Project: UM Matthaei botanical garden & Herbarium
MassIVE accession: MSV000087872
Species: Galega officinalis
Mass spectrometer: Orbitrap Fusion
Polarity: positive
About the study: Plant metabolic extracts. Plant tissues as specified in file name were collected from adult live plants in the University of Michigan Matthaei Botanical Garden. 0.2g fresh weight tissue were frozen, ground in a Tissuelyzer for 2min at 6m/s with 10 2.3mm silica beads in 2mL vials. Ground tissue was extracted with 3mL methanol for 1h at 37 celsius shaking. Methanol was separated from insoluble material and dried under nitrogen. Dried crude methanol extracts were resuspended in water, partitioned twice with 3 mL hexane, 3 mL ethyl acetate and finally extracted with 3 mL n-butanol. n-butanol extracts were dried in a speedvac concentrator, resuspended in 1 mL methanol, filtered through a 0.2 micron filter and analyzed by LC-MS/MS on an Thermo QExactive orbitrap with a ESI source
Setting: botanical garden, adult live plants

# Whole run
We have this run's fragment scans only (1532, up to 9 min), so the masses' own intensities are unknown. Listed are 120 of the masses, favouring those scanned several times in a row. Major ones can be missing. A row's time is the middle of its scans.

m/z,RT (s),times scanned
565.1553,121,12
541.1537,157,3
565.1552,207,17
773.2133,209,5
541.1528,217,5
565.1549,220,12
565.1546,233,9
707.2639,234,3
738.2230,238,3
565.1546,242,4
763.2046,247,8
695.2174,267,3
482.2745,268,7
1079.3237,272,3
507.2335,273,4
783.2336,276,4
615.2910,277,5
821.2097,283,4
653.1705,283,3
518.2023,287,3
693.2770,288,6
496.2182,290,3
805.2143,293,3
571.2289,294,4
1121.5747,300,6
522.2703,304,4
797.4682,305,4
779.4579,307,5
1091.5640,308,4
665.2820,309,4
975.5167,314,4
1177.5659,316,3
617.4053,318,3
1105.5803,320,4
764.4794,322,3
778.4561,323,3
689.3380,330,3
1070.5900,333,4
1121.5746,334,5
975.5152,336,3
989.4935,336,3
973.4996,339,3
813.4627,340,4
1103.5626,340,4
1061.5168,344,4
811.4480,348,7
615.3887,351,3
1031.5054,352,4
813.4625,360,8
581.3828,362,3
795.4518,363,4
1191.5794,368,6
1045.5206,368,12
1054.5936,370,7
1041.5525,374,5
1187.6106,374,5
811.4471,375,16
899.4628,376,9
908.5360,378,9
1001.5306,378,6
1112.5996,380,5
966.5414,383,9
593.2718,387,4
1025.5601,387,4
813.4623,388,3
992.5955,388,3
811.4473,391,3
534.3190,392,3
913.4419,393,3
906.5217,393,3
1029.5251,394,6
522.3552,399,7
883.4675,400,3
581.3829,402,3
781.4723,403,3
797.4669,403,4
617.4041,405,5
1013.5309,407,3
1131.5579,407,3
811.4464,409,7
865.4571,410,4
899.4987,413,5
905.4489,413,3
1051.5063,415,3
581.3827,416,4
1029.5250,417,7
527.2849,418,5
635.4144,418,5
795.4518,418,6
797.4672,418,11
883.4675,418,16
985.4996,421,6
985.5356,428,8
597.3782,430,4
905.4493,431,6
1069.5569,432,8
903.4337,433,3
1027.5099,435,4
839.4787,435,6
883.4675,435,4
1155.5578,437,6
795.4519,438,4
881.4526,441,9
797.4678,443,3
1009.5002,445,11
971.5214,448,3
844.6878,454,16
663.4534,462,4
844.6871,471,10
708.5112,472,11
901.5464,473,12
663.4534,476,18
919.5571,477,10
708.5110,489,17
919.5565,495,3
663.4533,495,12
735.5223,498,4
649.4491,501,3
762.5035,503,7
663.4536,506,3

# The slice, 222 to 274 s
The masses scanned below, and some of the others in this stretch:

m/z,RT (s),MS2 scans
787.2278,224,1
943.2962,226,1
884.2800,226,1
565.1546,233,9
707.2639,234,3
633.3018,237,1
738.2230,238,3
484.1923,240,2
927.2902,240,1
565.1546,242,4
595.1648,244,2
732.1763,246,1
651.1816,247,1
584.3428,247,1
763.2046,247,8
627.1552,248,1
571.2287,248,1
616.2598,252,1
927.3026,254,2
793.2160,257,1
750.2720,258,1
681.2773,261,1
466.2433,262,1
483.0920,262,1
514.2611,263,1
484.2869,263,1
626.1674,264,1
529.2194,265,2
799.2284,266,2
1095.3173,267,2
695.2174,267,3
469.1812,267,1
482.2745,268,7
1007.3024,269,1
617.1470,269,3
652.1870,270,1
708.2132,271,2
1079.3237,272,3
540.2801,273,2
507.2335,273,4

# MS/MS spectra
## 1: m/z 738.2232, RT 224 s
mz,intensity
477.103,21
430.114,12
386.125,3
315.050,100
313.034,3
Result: C33H40NO18+; most likely C33H39NO18 as [M+H]+. No structure assigned.
Peak assignments: 477.103: C22H21O12+ | 430.114: C21H20NO9+ | 315.050: C16H11O7+
Candidates for C33H39NO18 [M+H]+, with the chance of each: CC1OC(OCC2OC(Oc3c(-c4ccc(O)c(O)c4)oc4c(CN5CCCC5C(=O)O)c(O)cc(O)c4c3=O)C(O)C(O)C2O)C(O)C(O)C1O (in silico) (0.13) | not listed (0.87)

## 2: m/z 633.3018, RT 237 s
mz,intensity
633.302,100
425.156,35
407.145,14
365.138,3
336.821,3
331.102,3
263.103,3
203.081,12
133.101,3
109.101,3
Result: Small ions: 133.101 C10H13+, 109.101 C8H13+. Ranked ion formulas (unconfirmed): C32H45N2O11+ 0.23.

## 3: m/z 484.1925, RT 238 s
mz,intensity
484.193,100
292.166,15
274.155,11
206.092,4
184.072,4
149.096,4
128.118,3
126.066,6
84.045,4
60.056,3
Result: Ranked ion formulas (unconfirmed): C21H30N3O10+ 0.60; C22H34N3O5S2+ 0.11. If right, neutral C21H29N3O10, [M+H]+. Under C21H30N3O10+: fragments: 292.166 C15H22N3O3+, 274.155 C15H20N3O2+, 206.092 C10H12N3O2+, 149.096 C10H13O+, 128.118 C6H14N3+, 126.066 C5H8N3O+, 84.045 C4H6NO+.

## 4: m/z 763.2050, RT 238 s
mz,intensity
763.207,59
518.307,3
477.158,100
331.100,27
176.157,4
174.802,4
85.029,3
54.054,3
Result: Clitorin, CC1OC(OCC2OC(Oc3c(-c4ccc(O)cc4)oc4cc(O)cc(O)c4c3=O)C(OC3OC(C)C(O)C(O)C3O)C(O)C2O)C(O)C(O)C1O or a close isomer (C33H40O19, [M+Na]+).
Peak assignments: 763.207: precursor | 477.158: C18H30NaO13+ | 331.100: C12H20NaO9+
Candidates for C33H40O19 [M+Na]+, with the chance of each: Clitorin, CC1OC(OCC2OC(Oc3c(-c4ccc(O)cc4)oc4cc(O)cc(O)c4c3=O)C(OC3OC(C)C(O)C(O)C3O)C(O)C2O)C(O)C(O)C1O (0.22) | CC1OC(OCC2OC(Oc3c(-c4ccc(O)cc4)oc4cc(O)cc(O)c4c3=O)C(O)C(OC3OC(C)C(O)C(O)C3O)C2O)C(O)C(O)C1O (0.09) | not listed (0.69)

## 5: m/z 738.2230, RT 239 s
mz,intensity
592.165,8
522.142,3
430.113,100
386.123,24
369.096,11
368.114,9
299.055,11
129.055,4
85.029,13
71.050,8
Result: C33H40NO18+; most likely C33H39NO18 as [M+H]+. No structure assigned. Likely class: Flavonoids.
Peak assignments: 430.113: C21H20NO9+ | 386.123: C20H20NO7+ | 369.096: C20H17O7+ | 368.114: C20H18NO6+ | 299.055: C16H11O6+ | 129.055: C6H9O3+ | 85.029: C4H5O2+ | 71.050: C4H7O+

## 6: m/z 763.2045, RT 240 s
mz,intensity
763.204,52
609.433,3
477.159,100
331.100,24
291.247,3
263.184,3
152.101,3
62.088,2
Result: C33H40NaO19+; most likely C33H40O19 as [M+Na]+. No structure assigned. Likely class: Flavonoids.
Peak assignments: 763.204: precursor | 477.159: C18H30NaO13+ | 331.100: C12H20NaO9+
Candidates for C33H40O19 [M+Na]+, with the chance of each: CC1OC(OCC2OC(Oc3c(-c4ccc(O)cc4)oc4cc(O)cc(O)c4c3=O)C(O)C(OC3OC(C)C(O)C(O)C3O)C2O)C(O)C(O)C1O (0.27) | Clitorin, CC1OC(OCC2OC(Oc3c(-c4ccc(O)cc4)oc4cc(O)cc(O)c4c3=O)C(OC3OC(C)C(O)C(O)C3O)C(O)C2O)C(O)C(O)C1O (0.14) | CC1OC(OC2C(CO)OC(Oc3c(-c4ccc(O)cc4)oc4cc(O)cc(O)c4c3=O)C(O)C2OC2OC(C)C(O)C(O)C2O)C(O)C(O)C1O (0.05) | not listed (0.54)

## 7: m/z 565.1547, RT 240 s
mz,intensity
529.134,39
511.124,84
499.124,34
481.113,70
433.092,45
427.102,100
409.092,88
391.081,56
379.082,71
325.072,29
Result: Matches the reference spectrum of Isoschaftoside. Formula C26H28O14, ion [M+H]+, structure O=c1cc(-c2ccc(O)cc2)oc2c(C3OC(CO)C(O)C(O)C3O)c(O)c(C3OCC(O)C(O)C3O)c(O)c12. The spectrum does not separate it from Schaftoside (O=c1cc(-c2ccc(O)cc2)oc2c(C3OCC(O)C(O)C3O)c(O)c(C3OC(CO)C(O)C(O)C3O)c(O)c12).
Peak assignments: 529.134: C26H25O12+ (2 H2O lost) | 511.124: C26H23O11+ (3 H2O lost) | 499.124: C25H23O11+ | 481.113: C25H21O10+ | 433.092: C24H17O8+ | 427.102: C22H19O9+ | 325.072: C18H13O6+

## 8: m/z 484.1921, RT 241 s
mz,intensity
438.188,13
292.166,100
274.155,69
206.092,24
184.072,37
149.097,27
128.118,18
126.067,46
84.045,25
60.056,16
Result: Mass differences fit CH2O2 to 438.188. Ranked ion formulas (unconfirmed): C21H30N3O10+ 0.57. If right, neutral C21H29N3O10, [M+H]+. Under C21H30N3O10+: peaks explained: 438.188 C20H28N3O8+, 292.166 C15H22N3O3+, 274.155 C15H20N3O2+, 206.092 C10H12N3O2+, 149.097 C10H13O+, 128.118 C6H14N3+, 126.067 C5H8N3O+, 84.045 C4H6NO+.

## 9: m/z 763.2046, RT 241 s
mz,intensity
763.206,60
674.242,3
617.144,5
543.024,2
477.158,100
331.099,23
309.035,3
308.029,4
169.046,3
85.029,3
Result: Clitorin, CC1OC(OCC2OC(Oc3c(-c4ccc(O)cc4)oc4cc(O)cc(O)c4c3=O)C(OC3OC(C)C(O)C(O)C3O)C(O)C2O)C(O)C(O)C1O or a close isomer (C33H40O19, [M+Na]+).
Peak assignments: 763.206: precursor | 477.158: C18H30NaO13+ | 331.099: C12H20NaO9+
Candidates for C33H40O19 [M+Na]+, with the chance of each: Clitorin, CC1OC(OCC2OC(Oc3c(-c4ccc(O)cc4)oc4cc(O)cc(O)c4c3=O)C(OC3OC(C)C(O)C(O)C3O)C(O)C2O)C(O)C(O)C1O (0.22) | CC1OC(OCC2OC(Oc3c(-c4ccc(O)cc4)oc4cc(O)cc(O)c4c3=O)C(O)C(OC3OC(C)C(O)C(O)C3O)C2O)C(O)C(O)C1O (0.09) | not listed (0.69)

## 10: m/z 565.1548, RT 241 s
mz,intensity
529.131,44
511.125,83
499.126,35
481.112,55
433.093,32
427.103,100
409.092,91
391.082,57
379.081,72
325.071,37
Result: Putatively Isoschaftoside (C26H28O14, [M+H]+): O=c1cc(-c2ccc(O)cc2)oc2c(C3OC(CO)C(O)C(O)C3O)c(O)c(C3OCC(O)C(O)C3O)c(O)c12 Ambiguous: Schaftoside (O=c1cc(-c2ccc(O)cc2)oc2c(C3OCC(O)C(O)C3O)c(O)c(C3OC(CO)C(O)C(O)C3O)c(O)c12) fits too.
Peak assignments: 511.125: C26H23O11+ (3 H2O lost) | 481.112: C25H21O10+ | 433.093: C24H17O8+ | 427.103: C22H19O9+ | 325.071: C18H13O6+

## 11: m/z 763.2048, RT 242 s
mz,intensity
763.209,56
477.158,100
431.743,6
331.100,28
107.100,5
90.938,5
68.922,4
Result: C33H40NaO19+; most likely C33H40O19 as [M+Na]+. No structure assigned.
Peak assignments: 763.209: precursor | 477.158: C18H30NaO13+ | 331.100: C12H20NaO9+
Candidates for C33H40O19 [M+Na]+, with the chance of each: CC1OC(OCC2OC(Oc3c(-c4ccc(O)cc4)oc4cc(O)cc(O)c4c3=O)C(O)C(OC3OC(C)C(O)C(O)C3O)C2O)C(O)C(O)C1O (0.27) | Clitorin, CC1OC(OCC2OC(Oc3c(-c4ccc(O)cc4)oc4cc(O)cc(O)c4c3=O)C(OC3OC(C)C(O)C(O)C3O)C(O)C2O)C(O)C(O)C1O (0.12) | CC1OC(Oc2c(-c3ccc(O)cc3)oc3cc(O)cc(O)c3c2=O)C(OC2OC(CC3OC(CO)C(O)C(O)C3O)C(O)C(O)C2O)C(O)C1O (0.06) | not listed (0.55)

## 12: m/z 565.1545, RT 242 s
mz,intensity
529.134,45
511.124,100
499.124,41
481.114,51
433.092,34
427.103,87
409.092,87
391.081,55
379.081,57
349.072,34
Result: [M+H]+, C26H28O14, O=c1cc(-c2ccc(O)cc2)oc2c(C3OC(CO)C(O)C(O)C3O)c(O)c(C3OCC(O)C(O)C3O)c(O)c12, Isoschaftoside [level 2] Could also be Schaftoside (O=c1cc(-c2ccc(O)cc2)oc2c(C3OCC(O)C(O)C3O)c(O)c(C3OC(CO)C(O)C(O)C3O)c(O)c12).
Peak assignments: 529.134: C26H25O12+ (2 H2O lost) | 511.124: C26H23O11+ (3 H2O lost) | 499.124: C25H23O11+ | 481.114: C25H21O10+ | 433.092: C24H17O8+ | 427.103: C22H19O9+

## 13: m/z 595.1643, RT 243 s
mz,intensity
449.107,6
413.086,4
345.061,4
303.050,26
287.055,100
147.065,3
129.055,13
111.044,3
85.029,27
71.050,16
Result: Composition C27H31O15+; not identified further.
Peak assignments: 449.107: C21H21O11+ | 413.086: C21H17O9+ | 303.050: C15H11O7+ | 287.055: C15H11O6+ | 129.055: C6H9O3+ | 85.029: C4H5O2+ | 71.050: C4H7O+

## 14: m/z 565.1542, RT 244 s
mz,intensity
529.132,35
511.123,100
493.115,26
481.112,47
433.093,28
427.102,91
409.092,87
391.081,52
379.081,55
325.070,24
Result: C26H28O14, seen as [M+H]+. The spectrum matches Isoschaftoside, O=c1cc(-c2ccc(O)cc2)oc2c(C3OC(CO)C(O)C(O)C3O)c(O)c(C3OCC(O)C(O)C3O)c(O)c12 (MSI level 2). Could also be Schaftoside (O=c1cc(-c2ccc(O)cc2)oc2c(C3OCC(O)C(O)C3O)c(O)c(C3OC(CO)C(O)C(O)C3O)c(O)c12).
Peak assignments: 511.123: C26H23O11+ (3 H2O lost) | 493.115: C26H21O10+ | 481.112: C25H21O10+ | 433.093: C24H17O8+ | 427.102: C22H19O9+

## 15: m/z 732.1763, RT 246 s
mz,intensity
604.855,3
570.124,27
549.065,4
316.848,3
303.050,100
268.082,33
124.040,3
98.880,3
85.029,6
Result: Mass differences fit C6H10O5 to 570.124. Ranked ion formulas (unconfirmed): C33H34NO18+ 0.78. Under C33H34NO18+: fragments: 570.124 C27H24NO13+, 303.050 C15H11O7+, 268.082 C12H14NO6+, 85.029 C4H5O2+.

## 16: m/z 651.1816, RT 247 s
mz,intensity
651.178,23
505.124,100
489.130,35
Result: Best ion formula, uncertain: C28H34NaO16+. The selected precursor is its M+2 isotope peak.

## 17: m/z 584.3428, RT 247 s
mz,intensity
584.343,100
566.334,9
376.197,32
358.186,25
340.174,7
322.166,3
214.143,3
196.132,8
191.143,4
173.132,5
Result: Mass differences fit H2O to 566.334. Small ions: 173.132 C13H17+.

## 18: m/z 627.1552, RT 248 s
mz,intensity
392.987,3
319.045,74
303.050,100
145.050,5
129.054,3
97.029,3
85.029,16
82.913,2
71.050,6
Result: Composition C27H31O17+; not identified further. Likely class: Flavonoids.
Peak assignments: 319.045: C15H11O8+ | 303.050: C15H11O7+ | 145.050: C6H9O4+ | 85.029: C4H5O2+ | 71.050: C4H7O+

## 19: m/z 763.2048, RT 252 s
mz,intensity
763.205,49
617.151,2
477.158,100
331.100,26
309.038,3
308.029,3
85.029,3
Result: Clitorin, CC1OC(OCC2OC(Oc3c(-c4ccc(O)cc4)oc4cc(O)cc(O)c4c3=O)C(OC3OC(C)C(O)C(O)C3O)C(O)C2O)C(O)C(O)C1O or a close isomer (C33H40O19, [M+Na]+).
Peak assignments: 763.205: precursor | 477.158: C18H30NaO13+ | 331.100: C12H20NaO9+
Candidates for C33H40O19 [M+Na]+, with the chance of each: Clitorin, CC1OC(OCC2OC(Oc3c(-c4ccc(O)cc4)oc4cc(O)cc(O)c4c3=O)C(OC3OC(C)C(O)C(O)C3O)C(O)C2O)C(O)C(O)C1O (0.22) | CC1OC(OCC2OC(Oc3c(-c4ccc(O)cc4)oc4cc(O)cc(O)c4c3=O)C(O)C(OC3OC(C)C(O)C(O)C3O)C2O)C(O)C(O)C1O (0.09) | not listed (0.69)

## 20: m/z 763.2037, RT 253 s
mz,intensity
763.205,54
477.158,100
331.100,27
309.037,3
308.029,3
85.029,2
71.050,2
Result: Level 3: C33H40O19 | [M+Na]+ | Clitorin or isomer | CC1OC(OCC2OC(Oc3c(-c4ccc(O)cc4)oc4cc(O)cc(O)c4c3=O)C(OC3OC(C)C(O)C(O)C3O)C(O)C2O)C(O)C(O)C1O.
Peak assignments: 763.205: precursor | 477.158: C18H30NaO13+ | 331.100: C12H20NaO9+ | 85.029: C4H5O2+ | 71.050: C4H7O+

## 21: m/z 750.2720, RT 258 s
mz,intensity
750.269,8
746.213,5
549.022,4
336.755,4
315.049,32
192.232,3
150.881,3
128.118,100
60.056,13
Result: Best ion formula, uncertain: C32H46NO19+. The selected precursor is its M+2 isotope peak.

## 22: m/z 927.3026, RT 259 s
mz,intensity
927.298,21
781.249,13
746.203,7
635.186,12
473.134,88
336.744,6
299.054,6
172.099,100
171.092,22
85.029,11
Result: Mass differences fit C6H10O4 to 781.249. Small ions: 171.092 C11H11N2+, 85.029 C4H5O2+.

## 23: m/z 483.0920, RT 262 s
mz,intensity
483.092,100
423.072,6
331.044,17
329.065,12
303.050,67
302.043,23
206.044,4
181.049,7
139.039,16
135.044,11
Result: Ranked ion formulas (unconfirmed): C24H19O11+ 0.88. Under C24H19O11+: fragments: 423.072 C22H15O9+, 331.044 C16H11O8+, 329.065 C17H13O7+, 303.050 C15H11O7+, 181.049 C9H9O4+, 139.039 C7H7O3+, 135.044 C8H7O2+.

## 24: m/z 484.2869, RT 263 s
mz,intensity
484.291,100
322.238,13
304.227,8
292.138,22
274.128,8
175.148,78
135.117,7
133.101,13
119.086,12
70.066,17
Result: Small ions: 135.117 C10H15+, 133.101 C10H13+, 119.086 C9H11+, 70.066 C4H8N+. Ranked ion formulas (unconfirmed): C23H43NNaO8+ 0.10.

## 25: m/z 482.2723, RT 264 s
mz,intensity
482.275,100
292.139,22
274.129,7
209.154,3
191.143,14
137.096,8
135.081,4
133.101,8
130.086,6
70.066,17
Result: Best ion formula, uncertain: C25H40NO8+.
Peak assignments: 482.275: precursor | 292.139: C12H22NO7+ | 274.129: C12H20NO6+ | 209.154: C13H21O2+ | 191.143: C13H19O+ | 137.096: C9H13O+ | 135.081: C9H11O+ | 133.101: C10H13+ | 130.086: C6H12NO2+ | 70.066: C4H8N+

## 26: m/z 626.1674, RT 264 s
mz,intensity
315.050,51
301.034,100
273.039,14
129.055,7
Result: C27H32NO16+; most likely C27H28O16 as [M+NH4]+. No structure assigned.
Peak assignments: 315.050: C16H11O7+ | 301.034: C15H9O7+ | 273.039: C14H9O6+ | 129.055: C6H9O3+

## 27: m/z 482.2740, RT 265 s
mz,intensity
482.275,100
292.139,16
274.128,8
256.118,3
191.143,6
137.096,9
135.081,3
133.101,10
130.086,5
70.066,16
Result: Best ion formula, uncertain: C25H40NO8+.
Peak assignments: 482.275: precursor | 292.139: C12H22NO7+ | 274.128: C12H20NO6+ | 256.118: C12H18NO5+ | 191.143: C13H19O+ | 137.096: C9H13O+ | 135.081: C9H11O+ | 133.101: C10H13+ | 130.086: C6H12NO2+ | 70.066: C4H8N+

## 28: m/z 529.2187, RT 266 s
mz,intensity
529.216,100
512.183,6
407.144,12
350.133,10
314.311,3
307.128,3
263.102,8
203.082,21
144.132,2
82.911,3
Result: C27H33N2O9+; most likely C27H32N2O9 as [M+H]+. No structure assigned. A better scan would help confirm this.
Peak assignments: 529.216: precursor | 407.144: C19H23N2O8+ | 350.133: C13H22N2O9+• | 203.082: C11H11N2O2+
Candidates for C27H32N2O9 [M+H]+, with the chance of each: 3,4-dehydro-strictosidine, C=CC1C(OC2OC(CO)C(O)C(O)C2O)OC=C(C(=O)OC)C1CC1=NCCc2c1[nH]c1ccccc21 (0.32) | not listed (0.68)

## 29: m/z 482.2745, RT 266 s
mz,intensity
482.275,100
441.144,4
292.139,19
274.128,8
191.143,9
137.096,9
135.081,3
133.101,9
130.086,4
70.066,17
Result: Best ion formula, uncertain: C25H40NO8+.
Peak assignments: 482.275: precursor | 292.139: C12H22NO7+ | 274.128: C12H20NO6+ | 191.143: C13H19O+ | 137.096: C9H13O+ | 135.081: C9H11O+ | 133.101: C10H13+ | 130.086: C6H12NO2+ | 70.066: C4H8N+

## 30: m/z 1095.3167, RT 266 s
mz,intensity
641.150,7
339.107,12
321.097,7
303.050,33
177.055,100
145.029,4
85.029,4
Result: C49H59O28+; most likely C49H58O28 as [M+H]+. No structure assigned.
Peak assignments: 641.150: C31H29O15+ | 339.107: C16H19O8+ | 321.097: C16H17O7+ | 303.050: C15H11O7+ | 177.055: C10H9O3+

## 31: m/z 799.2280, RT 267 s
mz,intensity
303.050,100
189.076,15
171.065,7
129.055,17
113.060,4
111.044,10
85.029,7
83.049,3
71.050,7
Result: Composition C35H43O21+; not identified further.
Peak assignments: 303.050: C15H11O7+ | 189.076: C8H13O5+ | 171.065: C8H11O4+ | 129.055: C6H9O3+ | 111.044: C6H7O2+ | 85.029: C4H5O2+ | 71.050: C4H7O+

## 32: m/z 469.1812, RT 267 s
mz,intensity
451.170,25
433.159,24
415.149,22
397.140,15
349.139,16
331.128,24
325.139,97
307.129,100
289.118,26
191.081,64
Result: Best ion formula, uncertain: C21H29N2O10+.
Peak assignments: 451.170: C21H27N2O9+ (H2O lost) | 433.159: C21H25N2O8+ (2 H2O lost) | 415.149: C21H23N2O7+ (3 H2O lost) | 397.140: C21H21N2O6+ | 349.139: C17H21N2O6+ | 331.128: C17H19N2O5+ | 325.139: C15H21N2O6+ | 307.129: C15H19N2O5+ | 289.118: C15H17N2O4+ | 191.081: C10H11N2O2+

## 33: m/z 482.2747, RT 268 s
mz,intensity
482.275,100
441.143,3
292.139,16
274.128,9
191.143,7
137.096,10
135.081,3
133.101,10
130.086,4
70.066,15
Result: Best ion formula, uncertain: C25H40NO8+.
Peak assignments: 482.275: precursor | 292.139: C12H22NO7+ | 274.128: C12H20NO6+ | 191.143: C13H19O+ | 137.096: C9H13O+ | 135.081: C9H11O+ | 133.101: C10H13+ | 130.086: C6H12NO2+ | 70.066: C4H8N+

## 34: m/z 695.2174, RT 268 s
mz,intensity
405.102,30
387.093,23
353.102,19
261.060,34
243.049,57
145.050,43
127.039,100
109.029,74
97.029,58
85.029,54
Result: Composition C32H39O17+; not identified further.
Peak assignments: 405.102: C16H21O12+ | 387.093: C16H19O11+ | 353.102: C20H17O6+ | 261.060: C10H13O8+ | 145.050: C6H9O4+ | 127.039: C6H7O3+ | 109.029: C6H5O2+ | 97.029: C5H5O2+ | 85.029: C4H5O2+

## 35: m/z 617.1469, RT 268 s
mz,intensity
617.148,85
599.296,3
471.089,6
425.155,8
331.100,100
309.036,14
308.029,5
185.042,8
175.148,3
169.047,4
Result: Likely kaempferol-3-O-rutinoside, CC1OC(OCC2OC(Oc3c(-c4ccc(O)cc4)oc4cc(O)cc(O)c4c3=O)C(O)C(O)C2O)C(O)C(O)C1O or a close isomer (C27H30O15, [M+Na]+).
Peak assignments: 617.148: precursor | 471.089: C21H20NaO11+ | 331.100: C12H20NaO9+ | 185.042: C6H10NaO5+

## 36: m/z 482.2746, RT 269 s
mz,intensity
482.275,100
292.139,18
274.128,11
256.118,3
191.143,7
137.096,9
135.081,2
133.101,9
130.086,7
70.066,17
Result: Best ion formula, uncertain: C25H40NO8+.
Peak assignments: 482.275: precursor | 292.139: C12H22NO7+ | 274.128: C12H20NO6+ | 256.118: C12H18NO5+ | 191.143: C13H19O+ | 137.096: C9H13O+ | 135.081: C9H11O+ | 133.101: C10H13+ | 130.086: C6H12NO2+ | 70.066: C4H8N+

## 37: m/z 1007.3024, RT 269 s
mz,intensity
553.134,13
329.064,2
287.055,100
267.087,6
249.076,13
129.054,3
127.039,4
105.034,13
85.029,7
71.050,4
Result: C46H55O25+; most likely C46H54O25 as [M+H]+. No structure assigned. Likely class: Flavonoids.
Peak assignments: 287.055: C15H11O6+ | 267.087: C13H15O6+ | 249.076: C13H13O5+ | 105.034: C7H5O+ | 85.029: C4H5O2+

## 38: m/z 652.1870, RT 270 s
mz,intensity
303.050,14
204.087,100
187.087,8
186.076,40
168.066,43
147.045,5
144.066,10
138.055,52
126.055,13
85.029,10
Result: C29H34NO16+; most likely C29H33NO16 as [M+H]+. No structure assigned.
Peak assignments: 303.050: C15H11O7+ | 204.087: C8H14NO5+ | 186.076: C8H12NO4+ | 168.066: C8H10NO3+ | 147.045: C9H7O2+ | 144.066: C6H10NO3+ | 138.055: C7H8NO2+ | 126.055: C6H8NO2+ | 85.029: C4H5O2+

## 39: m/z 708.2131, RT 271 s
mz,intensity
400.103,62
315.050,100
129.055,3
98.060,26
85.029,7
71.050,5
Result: C32H38NO17+; most likely C32H37NO17 as [M+H]+. No structure assigned.
Peak assignments: 400.103: C20H18NO8+ | 315.050: C16H11O7+ | 98.060: C5H8NO+ | 85.029: C4H5O2+ | 71.050: C4H7O+

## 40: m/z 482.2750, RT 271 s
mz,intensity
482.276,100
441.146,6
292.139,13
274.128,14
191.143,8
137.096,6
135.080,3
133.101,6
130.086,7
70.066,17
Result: Best ion formula, uncertain: C25H40NO8+.
Peak assignments: 482.276: precursor | 292.139: C12H22NO7+ | 191.143: C13H19O+ | 137.096: C9H13O+ | 135.080: C9H11O+ | 133.101: C10H13+ | 130.086: C6H12NO2+ | 70.066: C4H8N+

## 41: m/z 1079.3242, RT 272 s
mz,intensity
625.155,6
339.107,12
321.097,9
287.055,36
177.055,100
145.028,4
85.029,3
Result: C49H59O27+; most likely C49H58O27 as [M+H]+. No structure assigned.
Peak assignments: 625.155: C31H29O14+ | 339.107: C16H19O8+ | 321.097: C16H17O7+ | 287.055: C15H11O6+ | 177.055: C10H9O3+
Candidates for C49H58O27 [M+H]+, with the chance of each: COc1cc(C=CC(=O)OCC2OC(Oc3cc(O)c4c(=O)c(OC5OC(COC6OC(C)C(O)C(O)C6O)C(O)C(O)C5OC5OC(C)C(O)C(O)C5O)c(-c5ccc(O)cc5)oc4c3)C(O)C(O)C2O)ccc1O (in silico) (0.10) | COc1cc(C=CC(=O)OCC2OC(OC3C(Oc4c(-c5ccc(O)cc5)oc5cc(OC6OC(C)C(O)C(O)C6O)cc(O)c5c4=O)OC(COC4OC(C)C(O)C(O)C4O)C(O)C3O)C(O)C(O)C2O)ccc1O (in silico) (0.04) | COc1cc(C=CC(=O)OCC2OC(Oc3cc(O)c4c(=O)c(OC5OC(COC6OC(C)C(O)C(O)C6O)C(O)C(O)C5O)c(-c5ccc(O)cc5)oc4c3)C(OC3OC(C)C(O)C(O)C3O)C(O)C2O)ccc1O (in silico) (0.03) | not listed (0.83)

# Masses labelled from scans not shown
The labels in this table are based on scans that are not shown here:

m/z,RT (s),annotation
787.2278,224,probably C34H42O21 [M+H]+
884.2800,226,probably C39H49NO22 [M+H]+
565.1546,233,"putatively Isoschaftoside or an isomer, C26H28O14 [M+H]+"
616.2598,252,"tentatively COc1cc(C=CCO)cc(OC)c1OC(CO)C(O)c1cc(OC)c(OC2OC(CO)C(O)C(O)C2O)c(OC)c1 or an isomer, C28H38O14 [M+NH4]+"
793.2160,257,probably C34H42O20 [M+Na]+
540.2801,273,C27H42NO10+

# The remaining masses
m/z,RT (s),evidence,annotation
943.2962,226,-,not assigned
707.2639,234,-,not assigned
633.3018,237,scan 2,not assigned
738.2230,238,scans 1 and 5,probably C33H39NO18 [M+H]+
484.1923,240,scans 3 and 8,not assigned
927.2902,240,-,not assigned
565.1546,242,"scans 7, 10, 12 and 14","putatively Isoschaftoside or an isomer, C26H28O14 [M+H]+"
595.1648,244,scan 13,C27H31O15+
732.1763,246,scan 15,not assigned
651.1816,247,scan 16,perhaps an isotope peak of C28H34NaO16+
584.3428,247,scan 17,not assigned
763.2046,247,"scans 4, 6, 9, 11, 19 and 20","Clitorin or an isomer, C33H40O19 [M+Na]+"
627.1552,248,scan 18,C27H31O17+
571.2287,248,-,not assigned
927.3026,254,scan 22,not assigned
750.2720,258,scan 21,perhaps an isotope peak of C32H46NO19+
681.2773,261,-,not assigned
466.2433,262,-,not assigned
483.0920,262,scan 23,not assigned
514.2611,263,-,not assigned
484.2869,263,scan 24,not assigned
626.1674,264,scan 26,probably C27H28O16 [M+NH4]+
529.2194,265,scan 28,probably C27H32N2O9 [M+H]+
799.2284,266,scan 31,C35H43O21+
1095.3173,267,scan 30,probably C49H58O28 [M+H]+
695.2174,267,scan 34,C32H39O17+
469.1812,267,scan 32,tentatively C21H29N2O10+
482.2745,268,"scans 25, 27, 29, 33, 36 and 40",tentatively C25H40NO8+
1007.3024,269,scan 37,probably C46H54O25 [M+H]+
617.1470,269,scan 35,"likely kaempferol-3-O-rutinoside or an isomer, C27H30O15 [M+Na]+"
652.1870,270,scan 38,probably C29H33NO16 [M+H]+
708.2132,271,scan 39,probably C32H37NO17 [M+H]+
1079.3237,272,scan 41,probably C49H58O27 [M+H]+
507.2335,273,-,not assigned